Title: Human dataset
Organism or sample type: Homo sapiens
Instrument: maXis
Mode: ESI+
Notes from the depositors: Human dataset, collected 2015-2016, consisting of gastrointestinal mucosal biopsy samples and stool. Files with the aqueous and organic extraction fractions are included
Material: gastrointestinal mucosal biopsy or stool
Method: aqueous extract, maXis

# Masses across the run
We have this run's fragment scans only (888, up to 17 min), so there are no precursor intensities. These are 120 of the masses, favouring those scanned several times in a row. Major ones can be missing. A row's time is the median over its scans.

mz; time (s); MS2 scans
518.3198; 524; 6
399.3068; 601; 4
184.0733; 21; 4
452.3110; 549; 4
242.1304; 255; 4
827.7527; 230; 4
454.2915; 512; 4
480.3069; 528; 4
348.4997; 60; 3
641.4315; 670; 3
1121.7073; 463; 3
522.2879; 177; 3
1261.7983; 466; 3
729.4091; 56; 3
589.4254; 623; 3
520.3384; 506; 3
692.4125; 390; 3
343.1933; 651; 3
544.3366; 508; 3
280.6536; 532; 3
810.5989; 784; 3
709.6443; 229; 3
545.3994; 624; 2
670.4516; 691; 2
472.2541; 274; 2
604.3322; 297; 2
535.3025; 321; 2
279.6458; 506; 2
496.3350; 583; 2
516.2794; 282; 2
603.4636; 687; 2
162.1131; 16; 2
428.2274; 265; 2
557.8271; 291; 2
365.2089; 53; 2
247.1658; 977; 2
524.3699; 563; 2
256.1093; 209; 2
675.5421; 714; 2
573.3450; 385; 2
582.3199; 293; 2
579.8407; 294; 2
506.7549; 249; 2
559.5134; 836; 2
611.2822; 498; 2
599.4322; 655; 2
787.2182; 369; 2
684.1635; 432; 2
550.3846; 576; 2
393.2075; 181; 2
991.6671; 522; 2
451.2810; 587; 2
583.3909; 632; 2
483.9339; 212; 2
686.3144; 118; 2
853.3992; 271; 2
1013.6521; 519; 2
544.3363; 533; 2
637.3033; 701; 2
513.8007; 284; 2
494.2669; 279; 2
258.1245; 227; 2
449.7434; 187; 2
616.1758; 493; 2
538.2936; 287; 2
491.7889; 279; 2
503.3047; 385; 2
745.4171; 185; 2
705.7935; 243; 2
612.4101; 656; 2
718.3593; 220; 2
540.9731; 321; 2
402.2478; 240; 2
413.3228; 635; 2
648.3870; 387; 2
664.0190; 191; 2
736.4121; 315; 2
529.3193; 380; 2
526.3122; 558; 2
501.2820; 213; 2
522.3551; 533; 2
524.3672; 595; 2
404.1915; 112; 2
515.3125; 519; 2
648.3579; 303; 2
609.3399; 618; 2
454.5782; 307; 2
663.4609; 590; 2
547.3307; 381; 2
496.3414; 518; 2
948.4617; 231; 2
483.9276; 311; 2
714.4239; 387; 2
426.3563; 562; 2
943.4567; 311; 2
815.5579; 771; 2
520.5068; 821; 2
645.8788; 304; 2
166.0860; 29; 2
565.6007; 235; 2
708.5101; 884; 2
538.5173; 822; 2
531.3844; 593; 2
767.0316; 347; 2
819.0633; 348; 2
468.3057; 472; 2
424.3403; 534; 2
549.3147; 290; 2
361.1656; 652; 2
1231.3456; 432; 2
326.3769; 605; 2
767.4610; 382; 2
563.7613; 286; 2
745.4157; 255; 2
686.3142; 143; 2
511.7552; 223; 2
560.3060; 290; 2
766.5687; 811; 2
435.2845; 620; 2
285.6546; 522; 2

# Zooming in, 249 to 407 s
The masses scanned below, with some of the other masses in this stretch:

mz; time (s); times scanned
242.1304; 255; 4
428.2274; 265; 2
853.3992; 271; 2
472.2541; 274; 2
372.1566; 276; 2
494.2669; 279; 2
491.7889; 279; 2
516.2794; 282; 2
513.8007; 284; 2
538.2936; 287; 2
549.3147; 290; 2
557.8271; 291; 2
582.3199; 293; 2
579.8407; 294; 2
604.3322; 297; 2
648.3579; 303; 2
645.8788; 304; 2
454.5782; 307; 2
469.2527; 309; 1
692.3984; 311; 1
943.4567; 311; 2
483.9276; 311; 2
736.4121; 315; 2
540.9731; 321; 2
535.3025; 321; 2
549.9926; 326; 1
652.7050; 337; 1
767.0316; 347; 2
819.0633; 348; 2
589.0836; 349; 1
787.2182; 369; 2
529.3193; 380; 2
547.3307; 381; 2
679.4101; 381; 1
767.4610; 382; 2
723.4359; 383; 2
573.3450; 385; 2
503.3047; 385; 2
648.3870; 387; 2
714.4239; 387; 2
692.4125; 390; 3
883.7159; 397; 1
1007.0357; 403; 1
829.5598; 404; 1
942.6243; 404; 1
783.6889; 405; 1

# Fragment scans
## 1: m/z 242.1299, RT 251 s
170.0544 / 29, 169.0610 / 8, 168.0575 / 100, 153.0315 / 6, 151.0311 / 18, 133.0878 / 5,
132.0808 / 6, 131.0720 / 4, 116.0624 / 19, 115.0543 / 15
C13H20ClNO, seen as [M+H]+; assigned to threo-Dihydrobupropion, CC(NC(C)(C)C)C(O)c1cccc(Cl)c1. Class: Benzene and substituted derivatives.
Structure candidates for C13H20ClNO [M+H]+, most likely first:
threo-Dihydrobupropion, CC(NC(C)(C)C)C(O)c1cccc(Cl)c1, p=0.92
something else, p=0.08
Peak formulas, by exact mass:
168.0575 = C9H11ClN+ (loss of C4H10O)
132.0808 = C9H10N+
115.0543 = C9H7+

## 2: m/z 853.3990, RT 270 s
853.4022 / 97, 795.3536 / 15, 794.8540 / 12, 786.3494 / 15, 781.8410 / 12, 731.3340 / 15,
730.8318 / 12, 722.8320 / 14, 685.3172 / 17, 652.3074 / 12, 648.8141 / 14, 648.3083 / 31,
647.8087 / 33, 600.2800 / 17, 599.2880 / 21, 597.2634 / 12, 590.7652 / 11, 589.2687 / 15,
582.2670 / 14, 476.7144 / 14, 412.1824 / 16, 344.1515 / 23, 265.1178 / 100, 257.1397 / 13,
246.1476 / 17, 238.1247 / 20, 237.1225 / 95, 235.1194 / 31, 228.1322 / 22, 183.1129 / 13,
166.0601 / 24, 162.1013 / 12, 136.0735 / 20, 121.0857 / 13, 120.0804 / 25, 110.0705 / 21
Low-mass fragments fit 121.0857 C5H13O3+, 120.0804 C8H10N+. Commonly read as 120.0804 (phenylalanine immonium), though other structures fit. No formula scored well. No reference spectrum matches.

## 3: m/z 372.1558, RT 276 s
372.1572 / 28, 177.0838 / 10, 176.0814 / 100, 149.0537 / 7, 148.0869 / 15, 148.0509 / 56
Neutral formula C19H22ClN5O ([M+H]+); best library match Trazodone, SMILES O=c1n(CCCN2CCN(c3cccc(Cl)c3)CC2)nc2ccccn12. Class: Organoheterocyclic compounds / Diazinanes.
Peak formulas, by exact mass:
372.1572 = precursor
176.0814 = C9H10N3O+ from *CCCn1nc2ccccn2c1=O
148.0869 = C8H10N3+

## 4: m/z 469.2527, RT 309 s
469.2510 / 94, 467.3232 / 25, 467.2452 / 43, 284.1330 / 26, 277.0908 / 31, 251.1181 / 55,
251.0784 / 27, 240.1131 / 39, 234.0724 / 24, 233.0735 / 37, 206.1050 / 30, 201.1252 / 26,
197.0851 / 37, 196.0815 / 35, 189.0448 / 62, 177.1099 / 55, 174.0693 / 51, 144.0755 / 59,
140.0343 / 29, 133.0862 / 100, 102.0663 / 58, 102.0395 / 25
Low-mass fragments fit 144.0755 C5H10N3O2+, 140.0343 C6H6NO3+. No formula scored well. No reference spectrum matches.

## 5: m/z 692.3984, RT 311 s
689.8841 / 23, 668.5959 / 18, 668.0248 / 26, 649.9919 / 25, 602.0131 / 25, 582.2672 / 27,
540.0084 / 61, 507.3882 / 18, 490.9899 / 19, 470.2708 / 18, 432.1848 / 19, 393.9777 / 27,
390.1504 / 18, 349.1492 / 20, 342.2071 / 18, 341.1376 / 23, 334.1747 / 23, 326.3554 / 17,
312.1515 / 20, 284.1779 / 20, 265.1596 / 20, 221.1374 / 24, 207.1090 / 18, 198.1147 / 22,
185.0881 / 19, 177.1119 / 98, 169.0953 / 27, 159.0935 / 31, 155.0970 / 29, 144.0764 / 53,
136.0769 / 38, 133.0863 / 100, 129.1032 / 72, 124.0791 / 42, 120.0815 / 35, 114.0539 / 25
Low-mass fragments fit 129.1032 C6H13N2O+, 120.0815 C8H10N+. Commonly read as 120.0815 (phenylalanine immonium), though other structures fit. No formula scored well. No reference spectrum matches.

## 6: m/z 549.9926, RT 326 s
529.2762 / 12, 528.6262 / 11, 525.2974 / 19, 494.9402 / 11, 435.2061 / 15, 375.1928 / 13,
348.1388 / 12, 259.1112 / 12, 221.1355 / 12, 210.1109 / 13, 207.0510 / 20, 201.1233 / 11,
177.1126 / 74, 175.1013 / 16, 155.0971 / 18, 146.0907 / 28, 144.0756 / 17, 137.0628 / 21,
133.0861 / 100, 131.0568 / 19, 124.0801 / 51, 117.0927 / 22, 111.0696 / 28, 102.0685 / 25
Low-mass fragments fit 146.0907 C5H12N3O2+, 144.0756 C5H10N3O2+. No formula scored well. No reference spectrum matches.

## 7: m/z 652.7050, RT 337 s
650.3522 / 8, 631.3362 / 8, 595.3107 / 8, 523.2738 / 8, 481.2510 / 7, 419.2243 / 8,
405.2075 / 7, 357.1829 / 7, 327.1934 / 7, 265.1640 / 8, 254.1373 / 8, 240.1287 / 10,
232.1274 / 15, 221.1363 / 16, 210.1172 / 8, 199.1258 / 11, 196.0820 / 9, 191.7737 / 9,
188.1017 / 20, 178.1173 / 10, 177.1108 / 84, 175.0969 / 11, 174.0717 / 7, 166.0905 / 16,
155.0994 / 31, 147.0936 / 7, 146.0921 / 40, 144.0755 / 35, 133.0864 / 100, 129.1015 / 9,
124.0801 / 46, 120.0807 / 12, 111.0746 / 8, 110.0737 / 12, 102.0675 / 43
Low-mass fragments fit 144.0755 C5H10N3O2+, 120.0807 C8H10N+. No formula scored well. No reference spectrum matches.

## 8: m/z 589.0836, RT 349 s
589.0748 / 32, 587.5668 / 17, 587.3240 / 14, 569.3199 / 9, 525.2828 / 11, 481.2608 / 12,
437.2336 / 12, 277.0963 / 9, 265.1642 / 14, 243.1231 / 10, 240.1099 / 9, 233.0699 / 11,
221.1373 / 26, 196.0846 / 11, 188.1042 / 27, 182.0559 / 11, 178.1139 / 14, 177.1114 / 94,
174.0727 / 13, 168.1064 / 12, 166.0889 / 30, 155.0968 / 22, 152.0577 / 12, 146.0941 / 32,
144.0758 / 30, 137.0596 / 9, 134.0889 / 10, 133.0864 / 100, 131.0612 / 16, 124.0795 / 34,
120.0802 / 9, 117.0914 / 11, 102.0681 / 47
Low-mass fragments fit 120.0802 C8H10N+, 117.0914 C6H13O2+. No formula scored well. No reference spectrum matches.

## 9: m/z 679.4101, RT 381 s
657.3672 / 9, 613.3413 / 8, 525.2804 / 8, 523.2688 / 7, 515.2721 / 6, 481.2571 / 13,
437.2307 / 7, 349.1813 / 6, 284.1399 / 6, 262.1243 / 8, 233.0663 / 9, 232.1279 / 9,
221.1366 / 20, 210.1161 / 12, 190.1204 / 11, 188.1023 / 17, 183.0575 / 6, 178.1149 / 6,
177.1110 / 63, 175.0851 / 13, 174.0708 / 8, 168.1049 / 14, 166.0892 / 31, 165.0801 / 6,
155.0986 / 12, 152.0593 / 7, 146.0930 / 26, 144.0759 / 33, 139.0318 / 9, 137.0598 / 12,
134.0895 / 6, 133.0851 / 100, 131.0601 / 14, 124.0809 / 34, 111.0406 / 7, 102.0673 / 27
Tentatively HO-PEG15-OH, OCCOCCOCCOCCOCCOCCOCCOCCOCCOCCOCCOCCOCCOCCOCCO (C30H62O16, [M+H]+). A better scan would help confirm this.
Structure candidates for C30H62O16 [M+H]+, most likely first:
HO-PEG15-OH, OCCOCCOCCOCCOCCOCCOCCOCCOCCOCCOCCOCCOCCOCCOCCO, p=0.55
something else, p=0.45
Peak formulas, by exact mass:
613.3413 = C28H53O14+
349.1813 = C23H25O3+
233.0663 = C9H13O7+
221.1366 = C10H21O5+
177.1110 = C8H17O4+
137.0598 = C8H9O2+
133.0851 = C6H13O3+

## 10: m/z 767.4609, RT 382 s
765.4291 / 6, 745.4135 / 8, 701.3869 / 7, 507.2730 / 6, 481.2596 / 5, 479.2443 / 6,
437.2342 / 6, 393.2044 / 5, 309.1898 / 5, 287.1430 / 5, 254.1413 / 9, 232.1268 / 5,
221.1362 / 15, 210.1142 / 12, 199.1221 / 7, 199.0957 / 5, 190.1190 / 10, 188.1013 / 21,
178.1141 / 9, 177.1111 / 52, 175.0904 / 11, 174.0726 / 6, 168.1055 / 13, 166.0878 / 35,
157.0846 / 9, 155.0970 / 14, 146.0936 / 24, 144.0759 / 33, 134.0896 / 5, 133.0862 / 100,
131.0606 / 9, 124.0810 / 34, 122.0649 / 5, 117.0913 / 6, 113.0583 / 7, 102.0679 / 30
Tentatively HO-PEG17-OH, OCCOCCOCCOCCOCCOCCOCCOCCOCCOCCOCCOCCOCCOCCOCCOCCOCCO (C34H70O18, [M+H]+).
Structure candidates for C34H70O18 [M+H]+, most likely first:
HO-PEG17-OH, OCCOCCOCCOCCOCCOCCOCCOCCOCCOCCOCCOCCOCCOCCOCCOCCOCCO, p=0.58
something else, p=0.42
Peak formulas, by exact mass:
393.2044 = C25H29O4+
309.1898 = C14H29O7+
287.1430 = C21H19O+
221.1362 = C10H21O5+
199.0957 = C10H15O4+
177.1111 = C8H17O4+
157.0846 = C8H13O3+
133.0862 = C6H13O3+
117.0913 = C6H13O2+
113.0583 = C6H9O2+

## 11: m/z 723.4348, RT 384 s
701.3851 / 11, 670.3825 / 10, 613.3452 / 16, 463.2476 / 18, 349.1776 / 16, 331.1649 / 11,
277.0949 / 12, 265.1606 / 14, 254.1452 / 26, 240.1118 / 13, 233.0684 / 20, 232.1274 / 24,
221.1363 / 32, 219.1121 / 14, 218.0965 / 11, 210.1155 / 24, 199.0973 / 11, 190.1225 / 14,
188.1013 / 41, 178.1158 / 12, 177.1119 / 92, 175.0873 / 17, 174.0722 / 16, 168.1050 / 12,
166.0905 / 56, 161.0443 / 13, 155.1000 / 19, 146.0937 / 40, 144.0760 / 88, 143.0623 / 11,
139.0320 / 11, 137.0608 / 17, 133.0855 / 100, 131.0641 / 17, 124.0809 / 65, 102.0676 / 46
Likely HO-PEG16-OH, OCCOCCOCCOCCOCCOCCOCCOCCOCCOCCOCCOCCOCCOCCOCCOCCO or a close isomer (C32H66O17, [M+H]+). Some main peaks are unassigned, so the spectrum may be mixed.

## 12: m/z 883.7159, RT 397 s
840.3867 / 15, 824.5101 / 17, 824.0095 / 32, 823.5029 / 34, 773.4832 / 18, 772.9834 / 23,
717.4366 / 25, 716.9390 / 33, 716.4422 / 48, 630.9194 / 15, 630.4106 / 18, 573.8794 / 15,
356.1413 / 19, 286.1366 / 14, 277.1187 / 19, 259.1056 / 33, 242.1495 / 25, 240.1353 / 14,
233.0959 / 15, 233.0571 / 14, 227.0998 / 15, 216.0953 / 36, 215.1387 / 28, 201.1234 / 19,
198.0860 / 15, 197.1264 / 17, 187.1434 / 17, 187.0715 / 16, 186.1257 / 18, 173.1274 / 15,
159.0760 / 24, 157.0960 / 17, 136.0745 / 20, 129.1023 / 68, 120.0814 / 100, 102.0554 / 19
Low-mass fragments fit 120.0814 C8H10N+, 102.0554 C4H8NO2+. Commonly read as 120.0814 (phenylalanine immonium), though other structures fit. No formula scored well. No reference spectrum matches.

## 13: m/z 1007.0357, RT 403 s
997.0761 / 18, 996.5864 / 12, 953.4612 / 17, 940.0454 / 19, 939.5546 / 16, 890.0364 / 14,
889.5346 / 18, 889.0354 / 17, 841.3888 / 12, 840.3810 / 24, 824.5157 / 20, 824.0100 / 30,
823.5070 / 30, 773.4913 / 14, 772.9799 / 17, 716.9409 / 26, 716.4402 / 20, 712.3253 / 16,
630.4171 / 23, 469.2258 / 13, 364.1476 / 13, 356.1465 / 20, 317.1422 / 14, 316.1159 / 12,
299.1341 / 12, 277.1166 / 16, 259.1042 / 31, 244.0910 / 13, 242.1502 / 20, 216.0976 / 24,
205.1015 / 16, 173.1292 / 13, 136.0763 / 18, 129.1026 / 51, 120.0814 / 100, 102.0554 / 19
Low-mass fragments fit 136.0763 C8H10NO+, 120.0814 C8H10N+, 102.0554 C4H8NO2+. Commonly read as 136.0763 (tyrosine immonium), 120.0814 (phenylalanine immonium), though other structures fit. No formula scored well. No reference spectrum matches.

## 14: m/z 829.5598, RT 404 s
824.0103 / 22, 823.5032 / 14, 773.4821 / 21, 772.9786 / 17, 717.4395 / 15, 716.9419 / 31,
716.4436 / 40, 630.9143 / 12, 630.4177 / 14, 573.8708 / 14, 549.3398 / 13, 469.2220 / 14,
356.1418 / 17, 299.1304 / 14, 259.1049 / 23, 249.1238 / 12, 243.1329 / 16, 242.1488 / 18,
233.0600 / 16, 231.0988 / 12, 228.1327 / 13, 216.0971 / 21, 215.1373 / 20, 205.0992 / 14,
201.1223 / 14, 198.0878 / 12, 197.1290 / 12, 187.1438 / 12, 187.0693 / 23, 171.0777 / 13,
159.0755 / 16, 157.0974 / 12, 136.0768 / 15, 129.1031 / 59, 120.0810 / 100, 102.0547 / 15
Low-mass fragments fit 129.1031 C6H13N2O+, 120.0810 C8H10N+, 102.0547 C4H8NO2+. Commonly read as 120.0810 (phenylalanine immonium), though other structures fit. No formula scored well. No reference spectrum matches.

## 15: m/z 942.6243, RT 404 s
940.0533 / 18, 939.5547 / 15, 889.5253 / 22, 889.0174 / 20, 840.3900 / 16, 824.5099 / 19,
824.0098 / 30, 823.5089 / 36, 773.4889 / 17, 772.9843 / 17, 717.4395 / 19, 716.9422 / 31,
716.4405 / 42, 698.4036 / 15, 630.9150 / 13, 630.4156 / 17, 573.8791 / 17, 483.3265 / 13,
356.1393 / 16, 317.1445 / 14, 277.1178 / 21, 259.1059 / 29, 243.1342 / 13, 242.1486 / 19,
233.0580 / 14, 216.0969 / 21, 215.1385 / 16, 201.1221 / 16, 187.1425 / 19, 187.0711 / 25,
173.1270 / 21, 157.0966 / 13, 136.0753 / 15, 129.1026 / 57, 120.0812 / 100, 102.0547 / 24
Low-mass fragments fit 120.0812 C8H10N+, 102.0547 C4H8NO2+. Commonly read as 120.0812 (phenylalanine immonium), though other structures fit. No formula scored well. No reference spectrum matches.

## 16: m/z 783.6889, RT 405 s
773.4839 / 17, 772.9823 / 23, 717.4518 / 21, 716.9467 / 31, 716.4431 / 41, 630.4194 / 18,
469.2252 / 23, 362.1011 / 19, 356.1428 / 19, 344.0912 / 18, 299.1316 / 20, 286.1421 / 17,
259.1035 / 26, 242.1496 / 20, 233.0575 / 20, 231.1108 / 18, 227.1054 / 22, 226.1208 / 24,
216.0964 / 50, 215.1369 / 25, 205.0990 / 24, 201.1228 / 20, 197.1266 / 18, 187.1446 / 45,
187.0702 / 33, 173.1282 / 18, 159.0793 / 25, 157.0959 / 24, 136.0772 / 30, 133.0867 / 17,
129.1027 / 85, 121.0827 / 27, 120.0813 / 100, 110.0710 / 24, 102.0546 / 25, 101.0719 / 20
Low-mass fragments fit 129.1027 C6H13N2O+, 120.0813 C8H10N+, 102.0546 C4H8NO2+, 101.0719 C4H9N2O+. Commonly read as 120.0813 (phenylalanine immonium), though other structures fit. No formula scored well. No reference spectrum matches.

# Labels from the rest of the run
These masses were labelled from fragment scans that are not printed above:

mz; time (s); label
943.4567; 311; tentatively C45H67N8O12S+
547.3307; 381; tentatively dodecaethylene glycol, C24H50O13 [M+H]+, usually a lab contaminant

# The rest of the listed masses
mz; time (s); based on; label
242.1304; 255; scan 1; threo-Dihydrobupropion, C13H20ClNO [M+H]+
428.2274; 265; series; likely a PEG-type polymer or detergent, in a series 44.026 Da apart in neutral mass
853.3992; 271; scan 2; unknown
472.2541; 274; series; likely a PEG-type polymer or detergent, in a series 44.026 Da apart in neutral mass
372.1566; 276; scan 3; putatively Trazodone, C19H22ClN5O [M+H]+
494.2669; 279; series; likely a PEG-type polymer or detergent, in a series 44.026 Da apart in neutral mass
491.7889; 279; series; likely a PEG-type polymer or detergent, in a series 44.026 Da apart in neutral mass
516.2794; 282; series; likely a PEG-type polymer or detergent, in a series 44.026 Da apart in neutral mass
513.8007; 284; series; likely a PEG-type polymer or detergent, in a series 44.026 Da apart in neutral mass
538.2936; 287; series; likely a PEG-type polymer or detergent, in a series 44.026 Da apart in neutral mass
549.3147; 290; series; likely a PEG-type polymer or detergent, in a series 44.026 Da apart in neutral mass
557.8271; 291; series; likely a PEG-type polymer or detergent, in a series 44.026 Da apart in neutral mass
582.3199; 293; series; likely a PEG-type polymer or detergent, in a series 44.026 Da apart in neutral mass
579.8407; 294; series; likely a PEG-type polymer or detergent, in a series 44.026 Da apart in neutral mass
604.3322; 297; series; likely a PEG-type polymer or detergent, in a series 44.026 Da apart in neutral mass
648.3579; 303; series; likely a PEG-type polymer or detergent, in a series 44.026 Da apart in neutral mass
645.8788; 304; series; likely a PEG-type polymer or detergent, in a series 44.026 Da apart in neutral mass
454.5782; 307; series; likely a PEG-type polymer or detergent, in a series 44.026 Da apart in neutral mass
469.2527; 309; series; likely a PEG-type polymer or detergent, in a series 44.026 Da apart in neutral mass
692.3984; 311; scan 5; unknown
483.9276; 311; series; likely a PEG-type polymer or detergent, in a series 44.026 Da apart in neutral mass
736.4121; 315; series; likely a PEG-type polymer or detergent, in a series 44.026 Da apart in neutral mass
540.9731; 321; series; likely a PEG-type polymer or detergent, in a series 44.026 Da apart in neutral mass
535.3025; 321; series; likely a PEG-type polymer or detergent, in a series 44.026 Da apart in neutral mass
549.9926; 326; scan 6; unknown
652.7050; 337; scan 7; unknown
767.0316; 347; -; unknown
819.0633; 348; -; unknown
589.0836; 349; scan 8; unknown
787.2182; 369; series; likely a PEG-type polymer or detergent, in a series 44.026 Da apart in neutral mass
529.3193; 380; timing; probably [M+H-H2O]+ of the molecule that gives 547.3307 (tentatively dodecaethylene glycol), usually a lab contaminant
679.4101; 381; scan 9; tentatively HO-PEG15-OH, C30H62O16 [M+H]+, usually a lab contaminant
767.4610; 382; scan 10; tentatively HO-PEG17-OH, C34H70O18 [M+H]+, usually a lab contaminant
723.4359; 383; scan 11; likely HO-PEG16-OH or an isomer, C32H66O17 [M+H]+ (the spectrum may be mixed), usually a lab contaminant
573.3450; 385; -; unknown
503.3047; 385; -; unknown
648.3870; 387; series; likely a PEG-type polymer or detergent, in a series 44.026 Da apart in neutral mass
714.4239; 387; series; likely a PEG-type polymer or detergent, in a series 44.026 Da apart in neutral mass
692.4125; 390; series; likely a PEG-type polymer or detergent, in a series 44.026 Da apart in neutral mass
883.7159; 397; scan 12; unknown
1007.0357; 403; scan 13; unknown
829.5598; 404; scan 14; unknown
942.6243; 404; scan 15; unknown
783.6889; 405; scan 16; unknown

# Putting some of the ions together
- At 381 s, 2 masses probably come from one molecule, tentatively dodecaethylene glycol (C24H50O13), usually a lab contaminant: 547.3307 [M+H]+ and 529.3193 [M+H-H2O]+.